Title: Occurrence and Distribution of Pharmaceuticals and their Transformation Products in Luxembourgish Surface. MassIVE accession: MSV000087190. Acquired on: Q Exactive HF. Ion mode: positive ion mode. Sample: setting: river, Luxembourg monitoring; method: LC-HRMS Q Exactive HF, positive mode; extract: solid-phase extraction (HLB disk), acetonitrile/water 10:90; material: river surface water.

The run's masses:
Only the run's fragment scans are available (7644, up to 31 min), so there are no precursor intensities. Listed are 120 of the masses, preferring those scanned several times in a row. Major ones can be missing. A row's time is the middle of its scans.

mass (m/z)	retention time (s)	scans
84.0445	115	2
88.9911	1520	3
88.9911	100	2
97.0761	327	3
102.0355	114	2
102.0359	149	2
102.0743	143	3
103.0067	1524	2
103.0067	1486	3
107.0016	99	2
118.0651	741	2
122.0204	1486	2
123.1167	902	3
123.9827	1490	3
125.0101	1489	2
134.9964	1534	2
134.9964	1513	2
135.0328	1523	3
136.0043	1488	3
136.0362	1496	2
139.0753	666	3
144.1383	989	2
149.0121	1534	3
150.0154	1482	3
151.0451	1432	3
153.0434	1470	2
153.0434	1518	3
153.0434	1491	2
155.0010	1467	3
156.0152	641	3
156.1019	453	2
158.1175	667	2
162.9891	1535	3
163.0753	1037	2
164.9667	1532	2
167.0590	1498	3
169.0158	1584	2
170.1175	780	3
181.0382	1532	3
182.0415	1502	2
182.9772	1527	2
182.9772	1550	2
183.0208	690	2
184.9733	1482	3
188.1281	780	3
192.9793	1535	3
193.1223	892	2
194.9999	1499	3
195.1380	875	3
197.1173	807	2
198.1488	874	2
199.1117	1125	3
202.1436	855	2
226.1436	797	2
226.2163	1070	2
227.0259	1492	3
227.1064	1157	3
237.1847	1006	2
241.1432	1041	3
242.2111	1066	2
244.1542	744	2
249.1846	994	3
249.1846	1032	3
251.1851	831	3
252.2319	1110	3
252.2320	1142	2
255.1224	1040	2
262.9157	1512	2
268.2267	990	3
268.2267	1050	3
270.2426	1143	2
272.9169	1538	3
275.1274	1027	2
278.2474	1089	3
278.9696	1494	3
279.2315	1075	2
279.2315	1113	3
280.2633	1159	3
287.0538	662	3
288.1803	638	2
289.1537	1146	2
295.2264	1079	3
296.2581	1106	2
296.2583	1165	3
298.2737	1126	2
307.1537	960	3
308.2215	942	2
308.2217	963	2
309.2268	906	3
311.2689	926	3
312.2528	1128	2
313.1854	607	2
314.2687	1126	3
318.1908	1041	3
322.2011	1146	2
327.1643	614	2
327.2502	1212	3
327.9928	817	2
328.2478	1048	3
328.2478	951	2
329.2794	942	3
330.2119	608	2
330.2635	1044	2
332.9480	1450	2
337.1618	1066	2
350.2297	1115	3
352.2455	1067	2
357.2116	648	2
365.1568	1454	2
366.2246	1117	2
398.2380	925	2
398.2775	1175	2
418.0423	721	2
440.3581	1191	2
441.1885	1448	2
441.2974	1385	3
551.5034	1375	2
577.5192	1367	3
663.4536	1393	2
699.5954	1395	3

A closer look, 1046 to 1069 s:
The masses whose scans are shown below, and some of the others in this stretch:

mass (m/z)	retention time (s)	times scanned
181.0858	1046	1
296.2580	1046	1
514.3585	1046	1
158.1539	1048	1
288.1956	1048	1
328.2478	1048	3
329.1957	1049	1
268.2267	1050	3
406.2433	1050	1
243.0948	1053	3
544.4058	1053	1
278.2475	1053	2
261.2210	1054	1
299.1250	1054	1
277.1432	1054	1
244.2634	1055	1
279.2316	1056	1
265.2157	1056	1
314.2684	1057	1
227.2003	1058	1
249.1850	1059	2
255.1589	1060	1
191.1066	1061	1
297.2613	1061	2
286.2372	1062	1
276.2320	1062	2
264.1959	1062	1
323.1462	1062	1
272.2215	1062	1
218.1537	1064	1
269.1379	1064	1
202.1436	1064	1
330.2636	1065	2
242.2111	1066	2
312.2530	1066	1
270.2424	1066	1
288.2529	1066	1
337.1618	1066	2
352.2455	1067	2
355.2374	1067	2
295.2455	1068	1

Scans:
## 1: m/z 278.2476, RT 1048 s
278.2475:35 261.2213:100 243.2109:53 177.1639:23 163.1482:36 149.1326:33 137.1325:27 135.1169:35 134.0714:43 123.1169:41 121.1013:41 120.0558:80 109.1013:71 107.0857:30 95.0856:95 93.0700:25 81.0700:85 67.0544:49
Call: Probably FA 18:3 amide, C18H31NO, as [M+H]+. (p = 0.74).
Fragment ions: m/z 278.2475 C18H32NO+ precursor; m/z 261.2213 C18H29O+ (loss of NH3); m/z 243.2109 C18H27+ (loss of H2O + NH3); m/z 177.1639 C13H21+ (loss of C5H11NO); m/z 163.1482 C12H19+ (loss of C6H13NO); m/z 149.1326 C11H17+ (loss of C7H15NO); m/z 137.1325 C10H17+ (loss of C8H15NO); m/z 135.1169 C10H15+ (loss of C8H17NO); m/z 123.1169 C9H15+ (loss of C9H17NO); m/z 121.1013 C9H13+ (loss of C9H19NO); m/z 109.1013 C8H13+ (loss of C10H19NO); m/z 107.0857 C8H11+ (loss of C10H21NO); m/z 95.0856 C7H11+ (loss of C11H21NO); m/z 93.0700 C7H9+ (loss of C11H23NO); m/z 81.0700 C6H9+ (loss of C12H23NO); m/z 67.0544 C5H7+

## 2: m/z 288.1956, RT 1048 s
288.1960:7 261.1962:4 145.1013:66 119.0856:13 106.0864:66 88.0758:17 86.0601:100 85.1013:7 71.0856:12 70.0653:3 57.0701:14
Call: Tentative composition C18H26NO2+. (p = 0.51).
Fragment ions: m/z 288.1960 C18H26NO2+ precursor; m/z 145.1013 C11H13+ (loss of C7H13NO2); m/z 119.0856 C9H11+ (loss of C9H15NO2); m/z 106.0864 C4H12NO2+ (loss of C14H14); m/z 88.0758 C4H10NO+; m/z 86.0601 C4H8NO+; m/z 85.1013 C6H13+; m/z 71.0856 C5H11+; m/z 57.0701 C4H9+

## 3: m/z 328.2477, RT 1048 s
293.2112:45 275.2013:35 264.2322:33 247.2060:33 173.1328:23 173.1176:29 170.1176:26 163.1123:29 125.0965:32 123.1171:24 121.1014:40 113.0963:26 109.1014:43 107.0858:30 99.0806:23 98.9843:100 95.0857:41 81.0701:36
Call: Tentative composition C18H34NO4+. (p = 0.86).
Fragment ions: m/z 293.2112 C18H29O3+ (loss of H2O + NH3); m/z 275.2013 C18H27O2+ (loss of 2 H2O + NH3); m/z 264.2322 C17H30NO+ (loss of CH2O2 + H2O); m/z 247.2060 C17H27O+; m/z 173.1328 C13H17+; m/z 173.1176 C9H17O3+ (loss of C9H17NO); m/z 170.1176 C9H16NO2+ (loss of C9H18O2); m/z 163.1123 C11H15O+; m/z 125.0965 C8H13O+; m/z 123.1171 C9H15+; m/z 121.1014 C9H13+; m/z 113.0963 C7H13O+; m/z 109.1014 C8H13+; m/z 107.0858 C8H11+; m/z 99.0806 C6H11O+; m/z 95.0857 C7H11+; m/z 81.0701 C6H9+

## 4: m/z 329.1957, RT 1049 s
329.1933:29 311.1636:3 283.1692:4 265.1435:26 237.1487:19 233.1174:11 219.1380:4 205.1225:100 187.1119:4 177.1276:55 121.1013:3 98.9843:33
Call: Tentative composition C17H29O6+. This spectrum alone may not be enough to confirm it.

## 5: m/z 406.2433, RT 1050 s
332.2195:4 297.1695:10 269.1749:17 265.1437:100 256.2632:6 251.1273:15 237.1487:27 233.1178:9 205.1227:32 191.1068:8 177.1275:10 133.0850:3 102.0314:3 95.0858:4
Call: Likely formula C19H32O8 ([M+NH4]+, ion C19H36NO8+). Much of the strong signal is not assigned to this ion.

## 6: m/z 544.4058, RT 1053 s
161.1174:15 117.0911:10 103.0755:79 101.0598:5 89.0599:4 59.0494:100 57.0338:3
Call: Likely formula C26H54O10 ([M+NH4]+, ion C26H58NO10+). (p = 0.84).
Fragment ions: m/z 161.1174 C8H17O3+; m/z 117.0911 C6H13O2+; m/z 103.0755 C5H11O2+; m/z 101.0598 C5H9O2+; m/z 89.0599 C4H9O2+; m/z 59.0494 C3H7O+
Candidates for C26H54O10 [M+NH4]+, with the chance of each: 0.13 CC(O)COC(C)COC(C)COC(C)COC(C)COC(C)COC(C)COC(C)COCCO (in silico); 0.07 CC(CO)OCC(C)OCC(C)OCC(C)OCC(C)OCC(C)OCC(C)OCC(C)OCCO (in silico); 0.80 something else

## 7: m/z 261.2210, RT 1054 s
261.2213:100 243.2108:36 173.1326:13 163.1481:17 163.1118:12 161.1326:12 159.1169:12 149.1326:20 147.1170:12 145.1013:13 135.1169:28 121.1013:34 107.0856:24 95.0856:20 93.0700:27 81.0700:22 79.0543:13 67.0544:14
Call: Comes out with scan 1, and the two masses fit one molecule, C18H31NO, as [M+H]+ there and [M+H-NH3]+ here. That would make the ion C18H29O+.
Fragment ions: m/z 261.2213 C18H29O+ precursor; m/z 243.2108 C18H27+ (loss of H2O); m/z 173.1326 C13H17+ (loss of C5H12O); m/z 163.1481 C12H19+ (loss of C6H10O); m/z 163.1118 C11H15O+ (loss of C7H14); m/z 161.1326 C12H17+ (loss of C6H12O); m/z 159.1169 C12H15+ (loss of C6H14O); m/z 149.1326 C11H17+ (loss of C7H12O); m/z 147.1170 C11H15+ (loss of C7H14O); m/z 145.1013 C11H13+ (loss of C7H16O); m/z 135.1169 C10H15+ (loss of C8H14O); m/z 121.1013 C9H13+ (loss of C9H16O); m/z 107.0856 C8H11+ (loss of C10H18O); m/z 95.0856 C7H11+ (loss of C11H18O); m/z 93.0700 C7H9+ (loss of C11H20O); m/z 81.0700 C6H9+ (loss of C12H20O); m/z 79.0543 C6H7+ (loss of C12H22O); m/z 67.0544 C5H7+ (loss of C13H22O)

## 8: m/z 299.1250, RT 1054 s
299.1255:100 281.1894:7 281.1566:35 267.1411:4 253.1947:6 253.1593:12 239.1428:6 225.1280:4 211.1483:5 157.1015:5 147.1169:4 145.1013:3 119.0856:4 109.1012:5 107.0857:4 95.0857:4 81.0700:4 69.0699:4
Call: The ion is C16H20NaO4+. This ion alone may not settle the call.

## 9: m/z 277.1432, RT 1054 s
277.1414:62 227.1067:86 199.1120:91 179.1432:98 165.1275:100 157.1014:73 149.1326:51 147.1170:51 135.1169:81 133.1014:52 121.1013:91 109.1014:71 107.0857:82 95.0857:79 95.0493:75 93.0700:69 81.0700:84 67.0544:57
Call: The ion is C16H21O4+. (p = 0.97).
Fragment ions: m/z 277.1414 C16H21O4+ precursor; m/z 227.1067 C15H15O2+; m/z 199.1120 C14H15O+ (loss of C2H6O3); m/z 179.1432 C12H19O+ (loss of C4H2O3); m/z 165.1275 C11H17O+ (loss of C5H4O3); m/z 157.1014 C12H13+ (loss of C4H8O4); m/z 149.1326 C11H17+ (loss of C5H4O4); m/z 147.1170 C11H15+ (loss of C5H6O4); m/z 135.1169 C10H15+ (loss of C6H6O4); m/z 133.1014 C10H13+ (loss of C6H8O4); m/z 121.1013 C9H13+ (loss of C7H8O4); m/z 109.1014 C8H13+ (loss of C8H8O4); m/z 107.0857 C8H11+ (loss of C8H10O4); m/z 95.0857 C7H11+ (loss of C9H10O4); m/z 95.0493 C6H7O+ (loss of C10H14O3); m/z 93.0700 C7H9+ (loss of C9H12O4); m/z 81.0700 C6H9+ (loss of C10H12O4); m/z 67.0544 C5H7+

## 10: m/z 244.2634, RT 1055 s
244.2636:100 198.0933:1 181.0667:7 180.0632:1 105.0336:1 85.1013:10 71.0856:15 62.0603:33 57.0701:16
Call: Likely formula C15H33NO ([M+H]+, ion C15H34NO+). (p = 0.98).
Fragment ions: m/z 244.2636 C15H34NO+ precursor; m/z 85.1013 C6H13+ (loss of C9H21NO); m/z 71.0856 C5H11+ (loss of C10H23NO); m/z 62.0603 C2H8NO+ (loss of C13H26); m/z 57.0701 C4H9+ (loss of C11H25NO)
Candidates for C15H33NO [M+H]+, with the chance of each: 0.16 2-(tridecan-2-ylamino)ethanol, CCCCCCCCCCCC(C)NCCO; 0.84 something else

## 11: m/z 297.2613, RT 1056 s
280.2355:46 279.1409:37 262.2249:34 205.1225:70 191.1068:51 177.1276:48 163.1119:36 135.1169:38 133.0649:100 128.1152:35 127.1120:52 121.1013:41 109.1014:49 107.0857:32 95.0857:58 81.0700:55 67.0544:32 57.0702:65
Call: Neutral losses: NH3 to 280.2355, H2O + NH3 to 262.2249. Small ions: 109.1014 C8H13+, 95.0857 C7H11+, 81.0700 C6H9+, 67.0544 C5H7+, 57.0702 C4H9+. Formula: undetermined. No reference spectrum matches.

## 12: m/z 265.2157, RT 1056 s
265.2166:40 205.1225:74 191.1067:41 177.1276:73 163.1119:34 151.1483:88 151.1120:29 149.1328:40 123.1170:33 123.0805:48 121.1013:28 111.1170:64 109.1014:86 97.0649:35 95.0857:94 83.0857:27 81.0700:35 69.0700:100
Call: The ion is C17H29O2+. (p = 1.00).
Fragment ions: m/z 265.2166 C17H29O2+ precursor; m/z 177.1276 C12H17O+ (loss of C5H12O); m/z 163.1119 C11H15O+ (loss of C6H14O); m/z 151.1483 C11H19+ (loss of C6H10O2); m/z 151.1120 C10H15O+ (loss of C7H14O); m/z 149.1328 C11H17+ (loss of C6H12O2); m/z 123.1170 C9H15+ (loss of C8H14O2); m/z 123.0805 C8H11O+ (loss of C9H18O); m/z 121.1013 C9H13+ (loss of C8H16O2); m/z 111.1170 C8H15+ (loss of C9H14O2); m/z 109.1014 C8H13+ (loss of C9H16O2); m/z 97.0649 C6H9O+ (loss of C11H20O); m/z 95.0857 C7H11+ (loss of C10H18O2); m/z 83.0857 C6H11+ (loss of C11H18O2); m/z 81.0700 C6H9+ (loss of C11H20O2); m/z 69.0700 C5H9+ (loss of C12H20O2)

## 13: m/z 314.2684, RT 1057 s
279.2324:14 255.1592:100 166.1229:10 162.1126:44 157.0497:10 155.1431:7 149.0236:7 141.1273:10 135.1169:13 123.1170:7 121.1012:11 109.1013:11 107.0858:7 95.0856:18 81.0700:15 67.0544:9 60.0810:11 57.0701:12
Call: The ion is C18H36NO3+. (p = 0.95).
Fragment ions: m/z 279.2324 C18H31O2+ (loss of H2O + NH3); m/z 166.1229 C10H16NO+; m/z 162.1126 C7H16NO3+ (loss of C11H20); m/z 155.1431 C10H19O+ (loss of C8H17NO2); m/z 141.1273 C9H17O+ (loss of C9H19NO2); m/z 135.1169 C10H15+; m/z 123.1170 C9H15+ (loss of C9H21NO3); m/z 121.1012 C9H13+; m/z 109.1013 C8H13+; m/z 107.0858 C8H11+; m/z 95.0856 C7H11+; m/z 81.0700 C6H9+; m/z 67.0544 C5H7+; m/z 57.0701 C4H9+

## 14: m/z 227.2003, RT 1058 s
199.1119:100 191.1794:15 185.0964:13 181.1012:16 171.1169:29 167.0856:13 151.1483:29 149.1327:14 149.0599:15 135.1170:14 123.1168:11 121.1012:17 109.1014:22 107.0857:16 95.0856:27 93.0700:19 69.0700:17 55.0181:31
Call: The ion is C14H27O2+. A better scan would help confirm this.

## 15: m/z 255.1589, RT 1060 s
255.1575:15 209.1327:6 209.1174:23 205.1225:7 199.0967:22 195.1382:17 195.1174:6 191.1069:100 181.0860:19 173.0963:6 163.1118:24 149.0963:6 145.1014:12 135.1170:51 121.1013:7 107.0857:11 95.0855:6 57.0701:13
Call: Likely formula C14H22O4 ([M+H]+, ion C14H23O4+). (p = 0.94).
Fragment ions: m/z 255.1575 C14H23O4+ precursor; m/z 209.1174 C12H17O3+ (loss of C2H6O); m/z 205.1225 C13H17O2+; m/z 199.0967 C10H15O4+ (loss of C4H8); m/z 195.1382 C12H19O2+ (loss of C2H4O2); m/z 191.1069 C12H15O2+; m/z 181.0860 C10H13O3+ (loss of C4H10O); m/z 173.0963 C12H13O+; m/z 163.1118 C11H15O+ (loss of C3H8O3); m/z 149.0963 C10H13O+ (loss of C4H10O3); m/z 145.1014 C11H13+; m/z 135.1170 C10H15+ (loss of C4H8O4); m/z 121.1013 C9H13+ (loss of C5H10O4); m/z 107.0857 C8H11+ (loss of C6H12O4); m/z 95.0855 C7H11+ (loss of C7H12O4); m/z 57.0701 C4H9+ (loss of C10H14O4)

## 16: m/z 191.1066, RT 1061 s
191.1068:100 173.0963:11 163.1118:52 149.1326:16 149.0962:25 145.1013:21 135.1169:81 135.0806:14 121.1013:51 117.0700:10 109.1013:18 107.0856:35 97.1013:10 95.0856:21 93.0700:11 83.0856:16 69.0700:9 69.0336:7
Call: The ion is C12H15O2+. (p = 1.00).
Fragment ions: m/z 191.1068 C12H15O2+ precursor; m/z 173.0963 C12H13O+ (loss of H2O); m/z 163.1118 C11H15O+ (loss of CO); m/z 149.0962 C10H13O+ (loss of C2H2O); m/z 145.1013 C11H13+ (loss of CH2O2); m/z 135.1169 C10H15+ (loss of C2O2); m/z 135.0806 C9H11O+ (loss of C3H4O); m/z 121.1013 C9H13+ (loss of C3H2O2); m/z 117.0700 C9H9+ (loss of C3H6O2); m/z 109.1013 C8H13+ (loss of C4H2O2); m/z 107.0856 C8H11+ (loss of C4H4O2); m/z 95.0856 C7H11+ (loss of C5H4O2); m/z 93.0700 C7H9+ (loss of C5H6O2); m/z 83.0856 C6H11+ (loss of C6H4O2); m/z 69.0700 C5H9+ (loss of C7H6O2); m/z 69.0336 C4H5O+ (loss of C8H10O)

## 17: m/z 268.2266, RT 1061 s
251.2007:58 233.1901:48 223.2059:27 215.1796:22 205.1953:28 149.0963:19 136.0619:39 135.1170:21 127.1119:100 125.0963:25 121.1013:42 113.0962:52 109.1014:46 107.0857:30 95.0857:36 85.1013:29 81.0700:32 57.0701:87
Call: The ion is C16H30NO2+. (p = 0.99).
Fragment ions: m/z 251.2007 C16H27O2+ (loss of NH3); m/z 233.1901 C16H25O+ (loss of H2O + NH3); m/z 223.2059 C15H27O+ (loss of CH3NO); m/z 215.1796 C16H23+ (loss of 2 H2O + NH3); m/z 205.1953 C15H25+ (loss of CH5NO2); m/z 135.1170 C10H15+ (loss of C6H15NO2); m/z 127.1119 C8H15O+ (loss of C8H15NO); m/z 125.0963 C8H13O+ (loss of C8H17NO); m/z 121.1013 C9H13+ (loss of C7H17NO2); m/z 113.0962 C7H13O+ (loss of C9H17NO); m/z 109.1014 C8H13+ (loss of C8H17NO2); m/z 107.0857 C8H11+ (loss of C8H19NO2); m/z 95.0857 C7H11+ (loss of C9H19NO2); m/z 85.1013 C6H13+ (loss of C10H17NO2); m/z 81.0700 C6H9+ (loss of C10H21NO2); m/z 57.0701 C4H9+

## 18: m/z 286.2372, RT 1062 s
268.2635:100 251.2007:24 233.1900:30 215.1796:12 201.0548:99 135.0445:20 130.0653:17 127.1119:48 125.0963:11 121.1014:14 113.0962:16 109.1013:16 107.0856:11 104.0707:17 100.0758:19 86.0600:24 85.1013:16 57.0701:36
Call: The ion is C16H32NO3+. This ion alone may not settle the call. (p = 0.93).
Fragment ions: m/z 251.2007 C16H27O2+ (loss of H2O + NH3); m/z 233.1900 C16H25O+ (loss of 2 H2O + NH3); m/z 215.1796 C16H23+; m/z 127.1119 C8H15O+ (loss of C8H17NO2); m/z 125.0963 C8H13O+ (loss of C8H19NO2); m/z 121.1014 C9H13+; m/z 113.0962 C7H13O+ (loss of C9H19NO2); m/z 109.1013 C8H13+ (loss of C8H19NO3); m/z 107.0856 C8H11+; m/z 104.0707 C4H10NO2+ (loss of C12H22O); m/z 100.0758 C5H10NO+ (loss of C11H22O2); m/z 86.0600 C4H8NO+; m/z 85.1013 C6H13+; m/z 57.0701 C4H9+

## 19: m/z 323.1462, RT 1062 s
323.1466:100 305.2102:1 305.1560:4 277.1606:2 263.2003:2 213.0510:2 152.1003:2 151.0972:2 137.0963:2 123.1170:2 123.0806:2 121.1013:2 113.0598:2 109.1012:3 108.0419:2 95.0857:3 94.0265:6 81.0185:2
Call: Tentative composition C15H24NaO6+. (p = 0.60).
Fragment ions: m/z 323.1466 C15H24NaO6+ precursor; m/z 151.0972 C6H15O4+ (loss of C9H9NaO2); m/z 137.0963 C9H13O+ (loss of C6H11NaO5); m/z 123.1170 C9H15+; m/z 123.0806 C8H11O+; m/z 121.1013 C9H13+; m/z 113.0598 C6H9O2+; m/z 109.1012 C8H13+; m/z 95.0857 C7H11+

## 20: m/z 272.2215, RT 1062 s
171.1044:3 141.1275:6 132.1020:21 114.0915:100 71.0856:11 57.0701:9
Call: Likely formula C15H29NO3 ([M+H]+, ion C15H30NO3+). (p = 0.99). Likely class: Fatty Acyls.
Fragment ions: m/z 141.1275 C9H17O+ (loss of C6H13NO2); m/z 132.1020 C6H14NO2+ (loss of C9H16O); m/z 114.0915 C6H12NO+ (loss of C9H18O2); m/z 71.0856 C5H11+; m/z 57.0701 C4H9+
Candidates for C15H29NO3 [M+H]+, with the chance of each: 0.10 6-(7-methyloctanoylamino)hexanoic acid, CC(C)CCCCCC(=O)NCCCCCC(=O)O; 0.90 something else

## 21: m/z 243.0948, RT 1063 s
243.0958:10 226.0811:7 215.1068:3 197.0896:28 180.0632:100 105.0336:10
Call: Tentative composition C8H14F3N2O3+. This spectrum alone may not be enough to confirm it. (p = 0.54).
Fragment ions: m/z 243.0958 C8H14F3N2O3+ precursor; m/z 197.0896 C7H12F3N2O+ (loss of CH2O2); m/z 180.0632 C7H9F3NO+ (loss of CH5NO2); m/z 105.0336 C7H5O+
Candidates for C8H13F3N2O3 [M+H]+, with the chance of each: 0.28 N(6)-trifluoroacetyl-lysine, NC(CCCCNC(=O)C(F)(F)F)C(=O)O; 0.72 something else

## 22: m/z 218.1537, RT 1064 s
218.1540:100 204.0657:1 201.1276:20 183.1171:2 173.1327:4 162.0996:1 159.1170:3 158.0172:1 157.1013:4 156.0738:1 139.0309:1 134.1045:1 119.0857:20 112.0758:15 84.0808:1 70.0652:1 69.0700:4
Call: Likely formula C14H19NO ([M+H]+, ion C14H20NO+). (p = 0.86).
Fragment ions: m/z 218.1540 C14H20NO+ precursor; m/z 201.1276 C14H17O+ (loss of NH3); m/z 183.1171 C14H15+ (loss of H2O + NH3); m/z 173.1327 C13H17+ (loss of CH3NO); m/z 159.1170 C12H15+ (loss of C2H5NO); m/z 157.1013 C12H13+ (loss of C2H7NO); m/z 119.0857 C9H11+ (loss of C5H9NO); m/z 112.0758 C6H10NO+ (loss of C8H10); m/z 84.0808 C5H10N+ (loss of C9H10O); m/z 70.0652 C4H8N+ (loss of C10H12O); m/z 69.0700 C5H9+ (loss of C9H11NO)

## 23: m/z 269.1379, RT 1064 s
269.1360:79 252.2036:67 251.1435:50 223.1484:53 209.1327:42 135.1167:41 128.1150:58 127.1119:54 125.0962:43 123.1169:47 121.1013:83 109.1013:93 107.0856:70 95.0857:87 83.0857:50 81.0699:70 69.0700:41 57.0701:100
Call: Neutral losses: C6H10O5 to 107.0856. Small ions: 135.1167 C10H15+, 127.1119 C8H15O+, 125.0962 C8H13O+, 123.1169 C9H15+, 121.1013 C9H13+, 109.1013 C8H13+, 107.0856 C8H11+, 95.0857 C7H11+, 83.0857 C6H11+, 81.0699 C6H9+, 69.0700 C5H9+, 57.0701 C4H9+. Ranked ion formulas (unconfirmed): C14H21O5+ 0.21. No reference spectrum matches.

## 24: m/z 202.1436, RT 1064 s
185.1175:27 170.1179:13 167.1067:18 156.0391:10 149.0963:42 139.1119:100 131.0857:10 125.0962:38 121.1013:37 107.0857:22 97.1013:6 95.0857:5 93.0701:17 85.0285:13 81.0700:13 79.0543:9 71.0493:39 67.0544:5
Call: Likely formula C10H16O3 ([M+NH4]+, ion C10H20NO3+). (p = 0.96).
Fragment ions: m/z 185.1175 C10H17O3+ (loss of NH3); m/z 170.1179 C9H16NO2+ (loss of CH4O); m/z 167.1067 C10H15O2+ (loss of H2O + NH3); m/z 149.0963 C10H13O+ (loss of 2 H2O + NH3); m/z 139.1119 C9H15O+ (loss of CH5NO2); m/z 131.0857 C10H11+; m/z 125.0962 C8H13O+ (loss of C2H7NO2); m/z 121.1013 C9H13+; m/z 107.0857 C8H11+; m/z 97.1013 C7H13+ (loss of C3H7NO3); m/z 95.0857 C7H11+ (loss of C3H9NO3); m/z 93.0701 C7H9+; m/z 85.0285 C4H5O2+ (loss of C6H15NO); m/z 81.0700 C6H9+ (loss of C4H11NO3); m/z 79.0543 C6H7+; m/z 71.0493 C4H7O+ (loss of C6H13NO2); m/z 67.0544 C5H7+ (loss of C5H13NO3)

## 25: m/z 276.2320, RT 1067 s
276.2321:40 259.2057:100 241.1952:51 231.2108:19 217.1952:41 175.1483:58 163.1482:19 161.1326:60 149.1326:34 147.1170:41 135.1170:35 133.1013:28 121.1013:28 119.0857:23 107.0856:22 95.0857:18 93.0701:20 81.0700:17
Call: The ion is C18H30NO+. (p = 0.98).
Fragment ions: m/z 276.2321 C18H30NO+ precursor; m/z 259.2057 C18H27O+ (loss of NH3); m/z 241.1952 C18H25+ (loss of H2O + NH3); m/z 231.2108 C17H27+ (loss of CH3NO); m/z 217.1952 C16H25+ (loss of C2H5NO); m/z 175.1483 C13H19+ (loss of C5H11NO); m/z 163.1482 C12H19+ (loss of C6H11NO); m/z 161.1326 C12H17+ (loss of C6H13NO); m/z 149.1326 C11H17+ (loss of C7H13NO); m/z 147.1170 C11H15+ (loss of C7H15NO); m/z 135.1170 C10H15+ (loss of C8H15NO); m/z 133.1013 C10H13+ (loss of C8H17NO); m/z 121.1013 C9H13+ (loss of C9H17NO); m/z 119.0857 C9H11+ (loss of C9H19NO); m/z 107.0856 C8H11+ (loss of C10H19NO); m/z 95.0857 C7H11+ (loss of C11H19NO); m/z 93.0701 C7H9+ (loss of C11H21NO); m/z 81.0700 C6H9+ (loss of C12H21NO)

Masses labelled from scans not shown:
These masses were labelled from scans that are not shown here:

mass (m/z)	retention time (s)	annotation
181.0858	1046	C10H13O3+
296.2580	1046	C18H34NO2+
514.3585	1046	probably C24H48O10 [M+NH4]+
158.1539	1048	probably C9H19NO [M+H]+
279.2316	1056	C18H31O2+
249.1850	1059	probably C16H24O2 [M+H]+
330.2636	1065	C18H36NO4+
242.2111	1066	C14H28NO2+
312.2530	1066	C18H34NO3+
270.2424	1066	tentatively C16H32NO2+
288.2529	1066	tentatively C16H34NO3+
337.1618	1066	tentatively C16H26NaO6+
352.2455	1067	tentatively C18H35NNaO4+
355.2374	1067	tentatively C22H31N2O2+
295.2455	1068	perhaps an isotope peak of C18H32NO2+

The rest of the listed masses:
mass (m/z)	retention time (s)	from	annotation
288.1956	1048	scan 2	tentatively C18H26NO2+
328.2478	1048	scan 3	tentatively C18H34NO4+
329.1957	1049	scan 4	tentatively C17H29O6+
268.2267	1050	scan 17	C16H30NO2+
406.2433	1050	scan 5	probably C19H32O8 [M+NH4]+ (the spectrum may be mixed)
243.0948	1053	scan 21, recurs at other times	tentatively C8H14F3N2O3+ (perhaps background, or a peak's tail)
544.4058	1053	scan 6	probably C26H54O10 [M+NH4]+
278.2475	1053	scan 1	likely FA 18:3 amide, C18H31NO [M+H]+
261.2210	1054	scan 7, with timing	probably [M+H-NH3]+ of the molecule that gives 278.2475 (likely FA 18:3 amide)
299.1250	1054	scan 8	probably C16H20NaO4+
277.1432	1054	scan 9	C16H21O4+
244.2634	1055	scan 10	probably C15H33NO [M+H]+
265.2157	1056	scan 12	C17H29O2+
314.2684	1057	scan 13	C18H36NO3+
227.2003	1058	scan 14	probably C14H27O2+
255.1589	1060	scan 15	probably C14H22O4 [M+H]+
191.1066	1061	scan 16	C12H15O2+
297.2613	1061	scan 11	unknown
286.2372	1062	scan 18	probably C16H32NO3+
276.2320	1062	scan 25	C18H30NO+
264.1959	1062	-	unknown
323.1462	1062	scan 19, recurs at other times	tentatively C15H24NaO6+ (perhaps background, or a peak's tail)
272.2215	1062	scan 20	probably C15H29NO3 [M+H]+
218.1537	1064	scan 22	probably C14H19NO [M+H]+
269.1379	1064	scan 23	unknown
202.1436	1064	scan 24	probably C10H16O3 [M+NH4]+

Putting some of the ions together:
- At 1053 s, 2 masses probably come from one molecule, likely FA 18:3 amide (C18H31NO): 278.2475 [M+H]+ and 261.2210 [M+H-NH3]+.